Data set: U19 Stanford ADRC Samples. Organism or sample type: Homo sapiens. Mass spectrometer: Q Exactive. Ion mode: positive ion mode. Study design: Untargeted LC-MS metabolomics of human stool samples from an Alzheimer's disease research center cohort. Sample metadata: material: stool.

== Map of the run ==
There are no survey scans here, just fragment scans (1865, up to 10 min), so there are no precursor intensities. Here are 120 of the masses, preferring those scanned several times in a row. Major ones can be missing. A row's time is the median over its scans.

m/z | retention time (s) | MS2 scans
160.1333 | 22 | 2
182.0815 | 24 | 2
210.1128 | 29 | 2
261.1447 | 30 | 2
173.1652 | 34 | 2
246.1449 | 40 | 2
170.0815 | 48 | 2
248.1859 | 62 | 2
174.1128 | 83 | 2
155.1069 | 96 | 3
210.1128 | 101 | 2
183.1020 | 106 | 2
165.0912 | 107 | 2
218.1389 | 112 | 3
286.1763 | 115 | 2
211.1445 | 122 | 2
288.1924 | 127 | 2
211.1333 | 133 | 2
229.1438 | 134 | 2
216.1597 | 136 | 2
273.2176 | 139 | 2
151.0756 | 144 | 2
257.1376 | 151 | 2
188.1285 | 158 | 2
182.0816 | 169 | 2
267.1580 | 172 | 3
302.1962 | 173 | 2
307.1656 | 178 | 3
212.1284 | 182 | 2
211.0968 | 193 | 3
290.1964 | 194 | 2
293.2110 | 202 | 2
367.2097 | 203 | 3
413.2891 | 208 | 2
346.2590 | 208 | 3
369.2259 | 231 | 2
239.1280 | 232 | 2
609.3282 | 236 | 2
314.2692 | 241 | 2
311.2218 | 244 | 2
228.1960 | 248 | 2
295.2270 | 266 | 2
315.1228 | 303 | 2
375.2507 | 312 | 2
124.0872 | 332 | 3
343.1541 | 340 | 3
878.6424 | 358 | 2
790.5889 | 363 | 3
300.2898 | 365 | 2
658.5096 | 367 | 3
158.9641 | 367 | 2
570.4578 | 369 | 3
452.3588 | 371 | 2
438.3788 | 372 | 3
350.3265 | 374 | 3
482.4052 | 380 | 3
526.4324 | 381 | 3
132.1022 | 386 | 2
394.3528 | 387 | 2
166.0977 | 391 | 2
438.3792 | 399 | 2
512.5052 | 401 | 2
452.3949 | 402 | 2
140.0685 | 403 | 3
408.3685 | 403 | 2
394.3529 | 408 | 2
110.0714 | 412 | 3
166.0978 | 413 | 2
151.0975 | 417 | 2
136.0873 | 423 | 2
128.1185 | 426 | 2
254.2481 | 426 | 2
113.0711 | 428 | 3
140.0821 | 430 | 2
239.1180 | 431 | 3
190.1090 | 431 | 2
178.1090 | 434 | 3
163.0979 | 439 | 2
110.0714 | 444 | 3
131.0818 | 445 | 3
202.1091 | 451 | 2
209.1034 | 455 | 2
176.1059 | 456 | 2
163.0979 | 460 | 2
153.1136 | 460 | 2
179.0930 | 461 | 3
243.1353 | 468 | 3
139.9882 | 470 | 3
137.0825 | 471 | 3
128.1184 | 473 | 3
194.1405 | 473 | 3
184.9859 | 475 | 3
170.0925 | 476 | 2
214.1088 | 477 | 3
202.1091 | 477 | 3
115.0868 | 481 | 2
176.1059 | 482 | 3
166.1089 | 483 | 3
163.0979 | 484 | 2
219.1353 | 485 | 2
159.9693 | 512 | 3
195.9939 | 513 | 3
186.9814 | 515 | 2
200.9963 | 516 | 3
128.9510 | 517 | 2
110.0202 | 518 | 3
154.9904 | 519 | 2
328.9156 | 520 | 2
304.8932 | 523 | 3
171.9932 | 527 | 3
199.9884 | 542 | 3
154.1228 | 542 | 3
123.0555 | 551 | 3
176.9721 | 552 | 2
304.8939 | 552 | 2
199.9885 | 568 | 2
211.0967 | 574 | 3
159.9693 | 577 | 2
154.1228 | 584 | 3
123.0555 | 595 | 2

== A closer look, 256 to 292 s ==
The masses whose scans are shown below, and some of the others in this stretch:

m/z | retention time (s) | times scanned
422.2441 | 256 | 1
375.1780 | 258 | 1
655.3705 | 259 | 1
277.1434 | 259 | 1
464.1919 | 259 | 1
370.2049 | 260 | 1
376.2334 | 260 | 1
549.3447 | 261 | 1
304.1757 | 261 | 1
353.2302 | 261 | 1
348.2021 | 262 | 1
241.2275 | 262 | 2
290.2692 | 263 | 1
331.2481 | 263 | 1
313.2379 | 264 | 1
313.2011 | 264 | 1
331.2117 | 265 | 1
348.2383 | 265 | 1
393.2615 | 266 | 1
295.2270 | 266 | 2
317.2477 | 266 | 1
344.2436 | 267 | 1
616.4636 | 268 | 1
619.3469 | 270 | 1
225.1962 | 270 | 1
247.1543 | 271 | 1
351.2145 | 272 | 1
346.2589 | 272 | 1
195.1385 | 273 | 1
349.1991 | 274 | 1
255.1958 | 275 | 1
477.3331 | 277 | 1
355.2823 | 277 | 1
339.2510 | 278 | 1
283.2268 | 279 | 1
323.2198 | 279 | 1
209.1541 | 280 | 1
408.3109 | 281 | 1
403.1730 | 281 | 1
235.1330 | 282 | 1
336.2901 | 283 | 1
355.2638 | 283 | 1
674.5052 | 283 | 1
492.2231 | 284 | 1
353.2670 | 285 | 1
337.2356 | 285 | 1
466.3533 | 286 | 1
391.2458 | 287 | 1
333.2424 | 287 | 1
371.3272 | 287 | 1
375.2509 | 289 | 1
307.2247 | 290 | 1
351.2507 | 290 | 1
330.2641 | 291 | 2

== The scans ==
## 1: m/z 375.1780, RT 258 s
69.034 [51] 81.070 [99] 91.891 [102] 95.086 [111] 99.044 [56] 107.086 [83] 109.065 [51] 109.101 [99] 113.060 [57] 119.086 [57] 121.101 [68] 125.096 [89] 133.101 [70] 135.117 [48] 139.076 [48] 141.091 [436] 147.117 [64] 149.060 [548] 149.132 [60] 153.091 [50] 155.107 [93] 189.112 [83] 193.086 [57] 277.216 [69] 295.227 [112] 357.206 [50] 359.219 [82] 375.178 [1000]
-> Ion formula probably C19H28NaO6+. This ion alone may not settle the call.

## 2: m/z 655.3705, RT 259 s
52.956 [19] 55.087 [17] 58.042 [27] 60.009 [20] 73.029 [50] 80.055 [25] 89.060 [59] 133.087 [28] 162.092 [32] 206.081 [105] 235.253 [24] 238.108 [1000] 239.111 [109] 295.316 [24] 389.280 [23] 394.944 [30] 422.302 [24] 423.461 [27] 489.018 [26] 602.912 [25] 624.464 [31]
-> Fragments with one fitting formula: 89.060 C4H9O2+, 73.029 C3H5O2+. No confident formula. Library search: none.

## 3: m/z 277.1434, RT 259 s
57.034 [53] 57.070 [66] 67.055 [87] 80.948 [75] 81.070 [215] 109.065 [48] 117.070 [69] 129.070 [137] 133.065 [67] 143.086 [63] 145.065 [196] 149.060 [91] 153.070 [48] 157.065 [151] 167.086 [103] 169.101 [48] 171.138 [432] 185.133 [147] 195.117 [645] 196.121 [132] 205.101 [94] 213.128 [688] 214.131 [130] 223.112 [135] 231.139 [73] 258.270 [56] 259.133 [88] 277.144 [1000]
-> Composition C16H21O4+; not identified further.

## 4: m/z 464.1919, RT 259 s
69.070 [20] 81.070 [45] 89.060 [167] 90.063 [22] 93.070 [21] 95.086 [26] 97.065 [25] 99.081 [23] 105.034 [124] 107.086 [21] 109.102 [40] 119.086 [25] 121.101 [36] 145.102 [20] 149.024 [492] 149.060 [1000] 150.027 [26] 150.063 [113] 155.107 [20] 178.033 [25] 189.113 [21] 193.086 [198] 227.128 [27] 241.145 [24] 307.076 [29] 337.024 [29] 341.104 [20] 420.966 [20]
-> Assigned ions: 149.060 C9H9O2+, 149.024 C8H5O3+. Ion C23H30NO9+, likely [M+NH4]+ of C23H26O9; structure open.
Structure candidates for C23H26O9 [M+NH4]+, most likely first:
  O=C(OCCOCCOC(=O)c1ccccc1C(=O)OCCOCCO)c1ccccc1 (in silico) (0.23)
  not listed (0.77)

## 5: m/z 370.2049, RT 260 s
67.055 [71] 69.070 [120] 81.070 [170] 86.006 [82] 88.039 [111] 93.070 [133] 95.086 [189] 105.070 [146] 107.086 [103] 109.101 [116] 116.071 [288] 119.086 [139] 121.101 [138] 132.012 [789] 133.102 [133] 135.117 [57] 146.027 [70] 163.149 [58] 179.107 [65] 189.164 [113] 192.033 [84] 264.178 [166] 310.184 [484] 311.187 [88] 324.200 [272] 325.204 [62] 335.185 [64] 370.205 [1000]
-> Ion C19H32NO4S+, likely [M+H]+ of C19H31NO4S; structure open. Class: Carboxylic acids and derivatives.

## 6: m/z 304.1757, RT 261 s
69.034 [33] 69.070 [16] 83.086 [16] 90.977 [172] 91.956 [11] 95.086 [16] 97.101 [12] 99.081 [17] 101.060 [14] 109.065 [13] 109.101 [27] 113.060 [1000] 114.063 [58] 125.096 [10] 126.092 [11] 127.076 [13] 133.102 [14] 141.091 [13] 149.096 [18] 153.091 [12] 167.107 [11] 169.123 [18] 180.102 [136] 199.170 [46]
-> Ion C14H26NO6+, likely [M+NH4]+ of C14H22O6; structure open. Class: Carboxylic acids and derivatives.
Structure candidates for C14H22O6 [M+NH4]+, most likely first:
  C=C(C)C(=O)OCCOCCOCCOC(=O)C(=C)C (0.51)
  C=C(C)C(=O)OC(C)OC(C)OC(C)OC(=O)C(=C)C (0.03)
  not listed (0.46)

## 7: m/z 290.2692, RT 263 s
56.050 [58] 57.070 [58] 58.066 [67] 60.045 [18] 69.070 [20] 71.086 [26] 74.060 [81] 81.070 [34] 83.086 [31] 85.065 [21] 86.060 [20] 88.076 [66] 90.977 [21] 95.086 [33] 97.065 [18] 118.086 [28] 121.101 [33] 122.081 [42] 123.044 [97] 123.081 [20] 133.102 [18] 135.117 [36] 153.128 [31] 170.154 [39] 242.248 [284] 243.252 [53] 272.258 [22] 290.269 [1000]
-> Peaks explained: 242.248 C15H32NO+, 74.060 C3H8NO+. Composition C16H36NO3+; not identified further.

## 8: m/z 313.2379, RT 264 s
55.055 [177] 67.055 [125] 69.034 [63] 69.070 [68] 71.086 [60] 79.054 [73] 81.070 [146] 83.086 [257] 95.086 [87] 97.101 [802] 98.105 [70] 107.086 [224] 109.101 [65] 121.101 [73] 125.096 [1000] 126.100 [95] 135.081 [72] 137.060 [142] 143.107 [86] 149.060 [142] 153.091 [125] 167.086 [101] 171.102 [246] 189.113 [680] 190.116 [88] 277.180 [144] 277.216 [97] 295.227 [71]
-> Level 3: related to the [M+H]+ ion of Dibutyl nonanedioate, CCCCOC(=O)CCCCCCCC(=O)OCCCC, with +C (+12.0000 Da). That gives C18H32O4 ([M+H]+). The formula is firmer than the structure.

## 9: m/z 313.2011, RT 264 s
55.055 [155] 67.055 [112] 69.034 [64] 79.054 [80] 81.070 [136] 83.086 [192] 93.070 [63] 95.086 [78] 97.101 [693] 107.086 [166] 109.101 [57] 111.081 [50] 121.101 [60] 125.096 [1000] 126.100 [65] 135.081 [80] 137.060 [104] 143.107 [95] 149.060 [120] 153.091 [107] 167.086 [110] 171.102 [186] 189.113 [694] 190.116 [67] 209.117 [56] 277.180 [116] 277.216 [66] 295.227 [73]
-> Ion formula probably C17H29O5+.

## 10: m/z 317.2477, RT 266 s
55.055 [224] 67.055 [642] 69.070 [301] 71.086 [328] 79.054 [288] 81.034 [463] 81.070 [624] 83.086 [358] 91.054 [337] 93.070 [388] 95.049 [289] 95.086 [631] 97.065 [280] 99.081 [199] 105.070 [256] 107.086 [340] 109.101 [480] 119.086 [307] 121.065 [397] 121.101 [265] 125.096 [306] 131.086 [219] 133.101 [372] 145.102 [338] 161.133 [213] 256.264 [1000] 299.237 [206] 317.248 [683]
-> Precursor loses H2O to 299.237. Composition C21H33O2+; not identified further.

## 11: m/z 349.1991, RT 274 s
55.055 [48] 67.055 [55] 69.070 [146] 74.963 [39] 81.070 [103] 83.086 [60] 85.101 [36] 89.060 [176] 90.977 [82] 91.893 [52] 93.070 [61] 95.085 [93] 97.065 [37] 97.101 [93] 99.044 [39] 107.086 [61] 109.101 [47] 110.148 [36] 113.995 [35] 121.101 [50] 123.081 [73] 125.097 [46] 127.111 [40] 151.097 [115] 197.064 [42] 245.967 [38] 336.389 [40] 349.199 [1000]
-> Ion formula probably C18H30NaO5+. This ion alone may not settle the call.

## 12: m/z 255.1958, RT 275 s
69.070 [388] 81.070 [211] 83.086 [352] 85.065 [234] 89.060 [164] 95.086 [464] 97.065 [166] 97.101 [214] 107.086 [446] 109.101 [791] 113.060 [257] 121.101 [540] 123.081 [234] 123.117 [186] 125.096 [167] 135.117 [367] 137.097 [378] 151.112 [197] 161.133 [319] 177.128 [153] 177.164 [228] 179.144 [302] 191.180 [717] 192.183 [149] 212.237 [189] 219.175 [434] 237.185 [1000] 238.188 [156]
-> Precursor loses H2O to 237.185, 2 H2O to 219.175, CH2O2 + H2O to 191.180. Assigned ions: 237.185 C15H25O2+, 191.180 C14H23+, 121.101 C9H13+, 109.101 C8H13+, 107.086 C8H11+, 95.086 C7H11+. Ion C15H27O3+, likely [M+H]+ of C15H26O3; structure open.

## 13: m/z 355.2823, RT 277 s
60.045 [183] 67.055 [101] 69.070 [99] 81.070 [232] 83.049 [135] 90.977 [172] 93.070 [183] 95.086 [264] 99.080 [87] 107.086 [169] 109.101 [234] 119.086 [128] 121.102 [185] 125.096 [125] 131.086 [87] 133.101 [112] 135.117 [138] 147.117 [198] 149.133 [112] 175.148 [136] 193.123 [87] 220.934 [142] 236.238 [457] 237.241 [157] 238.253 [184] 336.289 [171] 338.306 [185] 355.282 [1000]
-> Fragments with one fitting formula: 147.117 C11H15+, 121.102 C9H13+, 109.101 C8H13+, 95.086 C7H11+, 81.070 C6H9+. No confident formula. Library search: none.

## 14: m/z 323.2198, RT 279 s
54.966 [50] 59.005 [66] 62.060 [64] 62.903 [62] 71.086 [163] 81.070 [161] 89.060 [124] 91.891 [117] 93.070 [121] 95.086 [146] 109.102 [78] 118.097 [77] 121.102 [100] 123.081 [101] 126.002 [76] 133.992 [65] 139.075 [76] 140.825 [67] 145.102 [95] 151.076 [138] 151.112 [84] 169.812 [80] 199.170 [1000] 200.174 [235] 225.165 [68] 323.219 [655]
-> Fragments with one fitting formula: 95.086 C7H11+, 93.070 C7H9+, 89.060 C4H9O2+, 81.070 C6H9+, 71.086 C5H11+. No confident formula. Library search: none.

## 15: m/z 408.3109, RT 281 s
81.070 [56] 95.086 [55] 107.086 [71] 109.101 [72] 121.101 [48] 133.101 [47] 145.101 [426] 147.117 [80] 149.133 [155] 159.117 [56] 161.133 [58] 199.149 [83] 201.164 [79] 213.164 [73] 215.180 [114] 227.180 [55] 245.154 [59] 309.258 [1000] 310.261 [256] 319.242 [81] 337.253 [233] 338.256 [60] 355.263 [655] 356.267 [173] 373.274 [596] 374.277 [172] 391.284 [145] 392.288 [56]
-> Level 3: C24H38O4 | [M+NH4]+ | 12-Ketolithocholic acid or isomer | CC(CCC(=O)O)C1CCC2C3CCC4CC(O)CCC4(C)C3CC(=O)C12C

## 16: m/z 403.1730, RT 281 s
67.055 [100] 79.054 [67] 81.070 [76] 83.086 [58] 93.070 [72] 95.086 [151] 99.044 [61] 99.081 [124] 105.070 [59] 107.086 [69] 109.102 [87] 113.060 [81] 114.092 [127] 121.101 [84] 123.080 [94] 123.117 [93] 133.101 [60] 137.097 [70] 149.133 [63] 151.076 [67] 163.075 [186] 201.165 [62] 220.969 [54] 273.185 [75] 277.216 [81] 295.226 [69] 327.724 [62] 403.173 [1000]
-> Assigned ions: 163.075 C10H11O2+, 95.086 C7H11+. Ion formula probably C20H28NaO7+.

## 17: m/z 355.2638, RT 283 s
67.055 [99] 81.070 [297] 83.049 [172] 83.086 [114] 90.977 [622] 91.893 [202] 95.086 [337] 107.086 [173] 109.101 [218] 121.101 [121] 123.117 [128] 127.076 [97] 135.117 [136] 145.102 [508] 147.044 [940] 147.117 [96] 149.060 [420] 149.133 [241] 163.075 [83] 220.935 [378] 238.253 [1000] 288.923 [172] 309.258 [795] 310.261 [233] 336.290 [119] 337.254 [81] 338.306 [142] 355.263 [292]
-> Appears at about the same time as scan 15, and the two masses fit one molecule, C24H38O4, as [M+NH4]+ there and [M+H-2H2O]+ here. The ion is then C24H35O2+.

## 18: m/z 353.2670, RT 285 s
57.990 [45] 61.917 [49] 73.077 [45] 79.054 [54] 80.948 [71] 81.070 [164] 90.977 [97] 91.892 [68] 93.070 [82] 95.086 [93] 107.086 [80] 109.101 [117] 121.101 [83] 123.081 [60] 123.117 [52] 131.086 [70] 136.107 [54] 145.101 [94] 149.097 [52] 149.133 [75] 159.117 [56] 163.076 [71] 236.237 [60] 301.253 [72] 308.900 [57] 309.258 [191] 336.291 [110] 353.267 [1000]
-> Fragments with one fitting formula: 145.101 C11H13+, 121.101 C9H13+, 109.101 C8H13+, 95.086 C7H11+, 81.070 C6H9+. No confident formula. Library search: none.

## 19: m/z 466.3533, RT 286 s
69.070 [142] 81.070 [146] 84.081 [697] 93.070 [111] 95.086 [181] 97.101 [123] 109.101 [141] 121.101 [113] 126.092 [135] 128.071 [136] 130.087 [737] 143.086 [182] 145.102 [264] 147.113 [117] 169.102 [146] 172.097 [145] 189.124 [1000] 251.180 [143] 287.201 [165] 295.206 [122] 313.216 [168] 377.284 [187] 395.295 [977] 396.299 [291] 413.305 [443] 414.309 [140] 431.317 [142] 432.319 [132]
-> Precursor loses H2O + NH3 to 431.317. Ion C27H48NO5+, likely [M+H]+ of C27H47NO5; structure open. A better scan would help confirm this.

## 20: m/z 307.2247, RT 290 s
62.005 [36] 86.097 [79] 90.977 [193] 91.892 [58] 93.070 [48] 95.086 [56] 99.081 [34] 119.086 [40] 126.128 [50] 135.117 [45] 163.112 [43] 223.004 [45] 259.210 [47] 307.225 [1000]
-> Fragments with one fitting formula: 126.128 C8H16N+, 99.081 C6H11O+, 95.086 C7H11+, 93.070 C7H9+, 86.097 C5H12N+. Often a marker: 86.097 (leucine or isoleucine immonium); isomers are possible. No confident formula. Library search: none.

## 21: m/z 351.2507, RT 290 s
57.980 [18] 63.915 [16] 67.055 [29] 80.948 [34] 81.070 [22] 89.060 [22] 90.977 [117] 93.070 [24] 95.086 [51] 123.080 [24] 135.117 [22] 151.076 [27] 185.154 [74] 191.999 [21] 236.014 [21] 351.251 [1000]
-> Fragments with one fitting formula: 123.080 C8H11O+, 95.086 C7H11+, 93.070 C7H9+, 81.070 C6H9+, 67.055 C5H7+. No confident formula. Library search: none.

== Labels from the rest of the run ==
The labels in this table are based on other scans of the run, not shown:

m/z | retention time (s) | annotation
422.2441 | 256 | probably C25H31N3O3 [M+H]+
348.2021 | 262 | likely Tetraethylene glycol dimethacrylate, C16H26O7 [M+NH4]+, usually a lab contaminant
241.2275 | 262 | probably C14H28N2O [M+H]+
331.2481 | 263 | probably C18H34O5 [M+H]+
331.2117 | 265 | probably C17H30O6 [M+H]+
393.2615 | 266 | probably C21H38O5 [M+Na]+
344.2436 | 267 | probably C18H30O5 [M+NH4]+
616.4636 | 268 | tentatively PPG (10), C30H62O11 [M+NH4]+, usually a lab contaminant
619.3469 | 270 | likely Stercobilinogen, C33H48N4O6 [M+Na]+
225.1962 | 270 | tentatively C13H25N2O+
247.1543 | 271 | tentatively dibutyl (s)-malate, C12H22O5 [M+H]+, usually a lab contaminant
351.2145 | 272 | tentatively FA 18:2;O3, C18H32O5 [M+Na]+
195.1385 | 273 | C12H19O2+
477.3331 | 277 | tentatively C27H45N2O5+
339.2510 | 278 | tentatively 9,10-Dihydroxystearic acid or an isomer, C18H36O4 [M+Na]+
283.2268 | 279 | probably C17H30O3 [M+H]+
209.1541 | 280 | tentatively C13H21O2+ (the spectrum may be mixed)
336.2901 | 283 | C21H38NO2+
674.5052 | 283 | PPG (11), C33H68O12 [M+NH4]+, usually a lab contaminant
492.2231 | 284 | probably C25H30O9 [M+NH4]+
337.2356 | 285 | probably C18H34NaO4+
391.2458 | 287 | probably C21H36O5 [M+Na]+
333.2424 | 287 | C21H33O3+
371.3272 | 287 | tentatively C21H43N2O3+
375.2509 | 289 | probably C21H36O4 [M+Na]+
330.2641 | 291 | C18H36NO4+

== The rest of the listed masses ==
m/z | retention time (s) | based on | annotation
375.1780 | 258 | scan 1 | tentatively C19H28NaO6+
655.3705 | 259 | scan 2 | unlabelled
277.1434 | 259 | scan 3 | C16H21O4+
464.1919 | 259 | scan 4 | probably C23H26O9 [M+NH4]+
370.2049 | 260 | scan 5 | probably C19H31NO4S [M+H]+
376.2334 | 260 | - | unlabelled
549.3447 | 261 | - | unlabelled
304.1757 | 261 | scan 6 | probably C14H22O6 [M+NH4]+
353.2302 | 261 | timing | probably [M+Na]+ of the molecule that gives 331.2481 (C18H34O5)
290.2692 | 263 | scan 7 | C16H36NO3+
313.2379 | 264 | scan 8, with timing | probably [M+H-H2O]+ of the molecule that gives 331.2481 (C18H34O5)
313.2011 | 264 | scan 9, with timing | probably [M+H-H2O]+ of the molecule that gives 331.2117 (C17H30O6)
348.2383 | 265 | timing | probably [M+NH4]+ of the molecule that gives 331.2117 (C17H30O6)
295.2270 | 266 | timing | probably [M+H-2H2O]+ of the molecule that gives 331.2481 (C18H34O5)
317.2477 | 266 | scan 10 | C21H33O2+
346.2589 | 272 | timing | probably [M+NH4]+ of the molecule that gives 351.2145 (tentatively FA 18:2;O3)
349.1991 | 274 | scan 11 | tentatively C18H30NaO5+
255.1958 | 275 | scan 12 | probably C15H26O3 [M+H]+
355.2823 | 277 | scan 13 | unlabelled
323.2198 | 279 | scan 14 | unlabelled
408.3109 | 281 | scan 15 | tentatively 12-Ketolithocholic acid or an isomer, C24H38O4 [M+NH4]+
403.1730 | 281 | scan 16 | tentatively C20H28NaO7+
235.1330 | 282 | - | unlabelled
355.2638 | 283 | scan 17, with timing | probably [M+H-2H2O]+ of the molecule that gives 408.3109 (tentatively 12-Ketolithocholic acid or an isomer)
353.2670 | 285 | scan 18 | unlabelled
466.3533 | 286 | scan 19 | probably C27H47NO5 [M+H]+
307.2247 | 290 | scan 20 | unlabelled
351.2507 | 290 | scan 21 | unlabelled

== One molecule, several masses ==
- At 263 s, 4 masses probably come from one molecule, C18H34O5: 331.2481 [M+H]+, 353.2302 [M+Na]+, 313.2379 [M+H-H2O]+ and 295.2270 [M+H-2H2O]+.
- At 265 s, 3 masses probably come from one molecule, C17H30O6: 331.2117 [M+H]+, 348.2383 [M+NH4]+ and 313.2011 [M+H-H2O]+.
- At 272 s, 2 masses probably come from one molecule, tentatively FA 18:2;O3 (C18H32O5): 351.2145 [M+Na]+ and 346.2589 [M+NH4]+.
- At 281 s, 2 masses probably come from one molecule, tentatively 12-Ketolithocholic acid or an isomer (C24H38O4): 408.3109 [M+NH4]+ and 355.2638 [M+H-2H2O]+.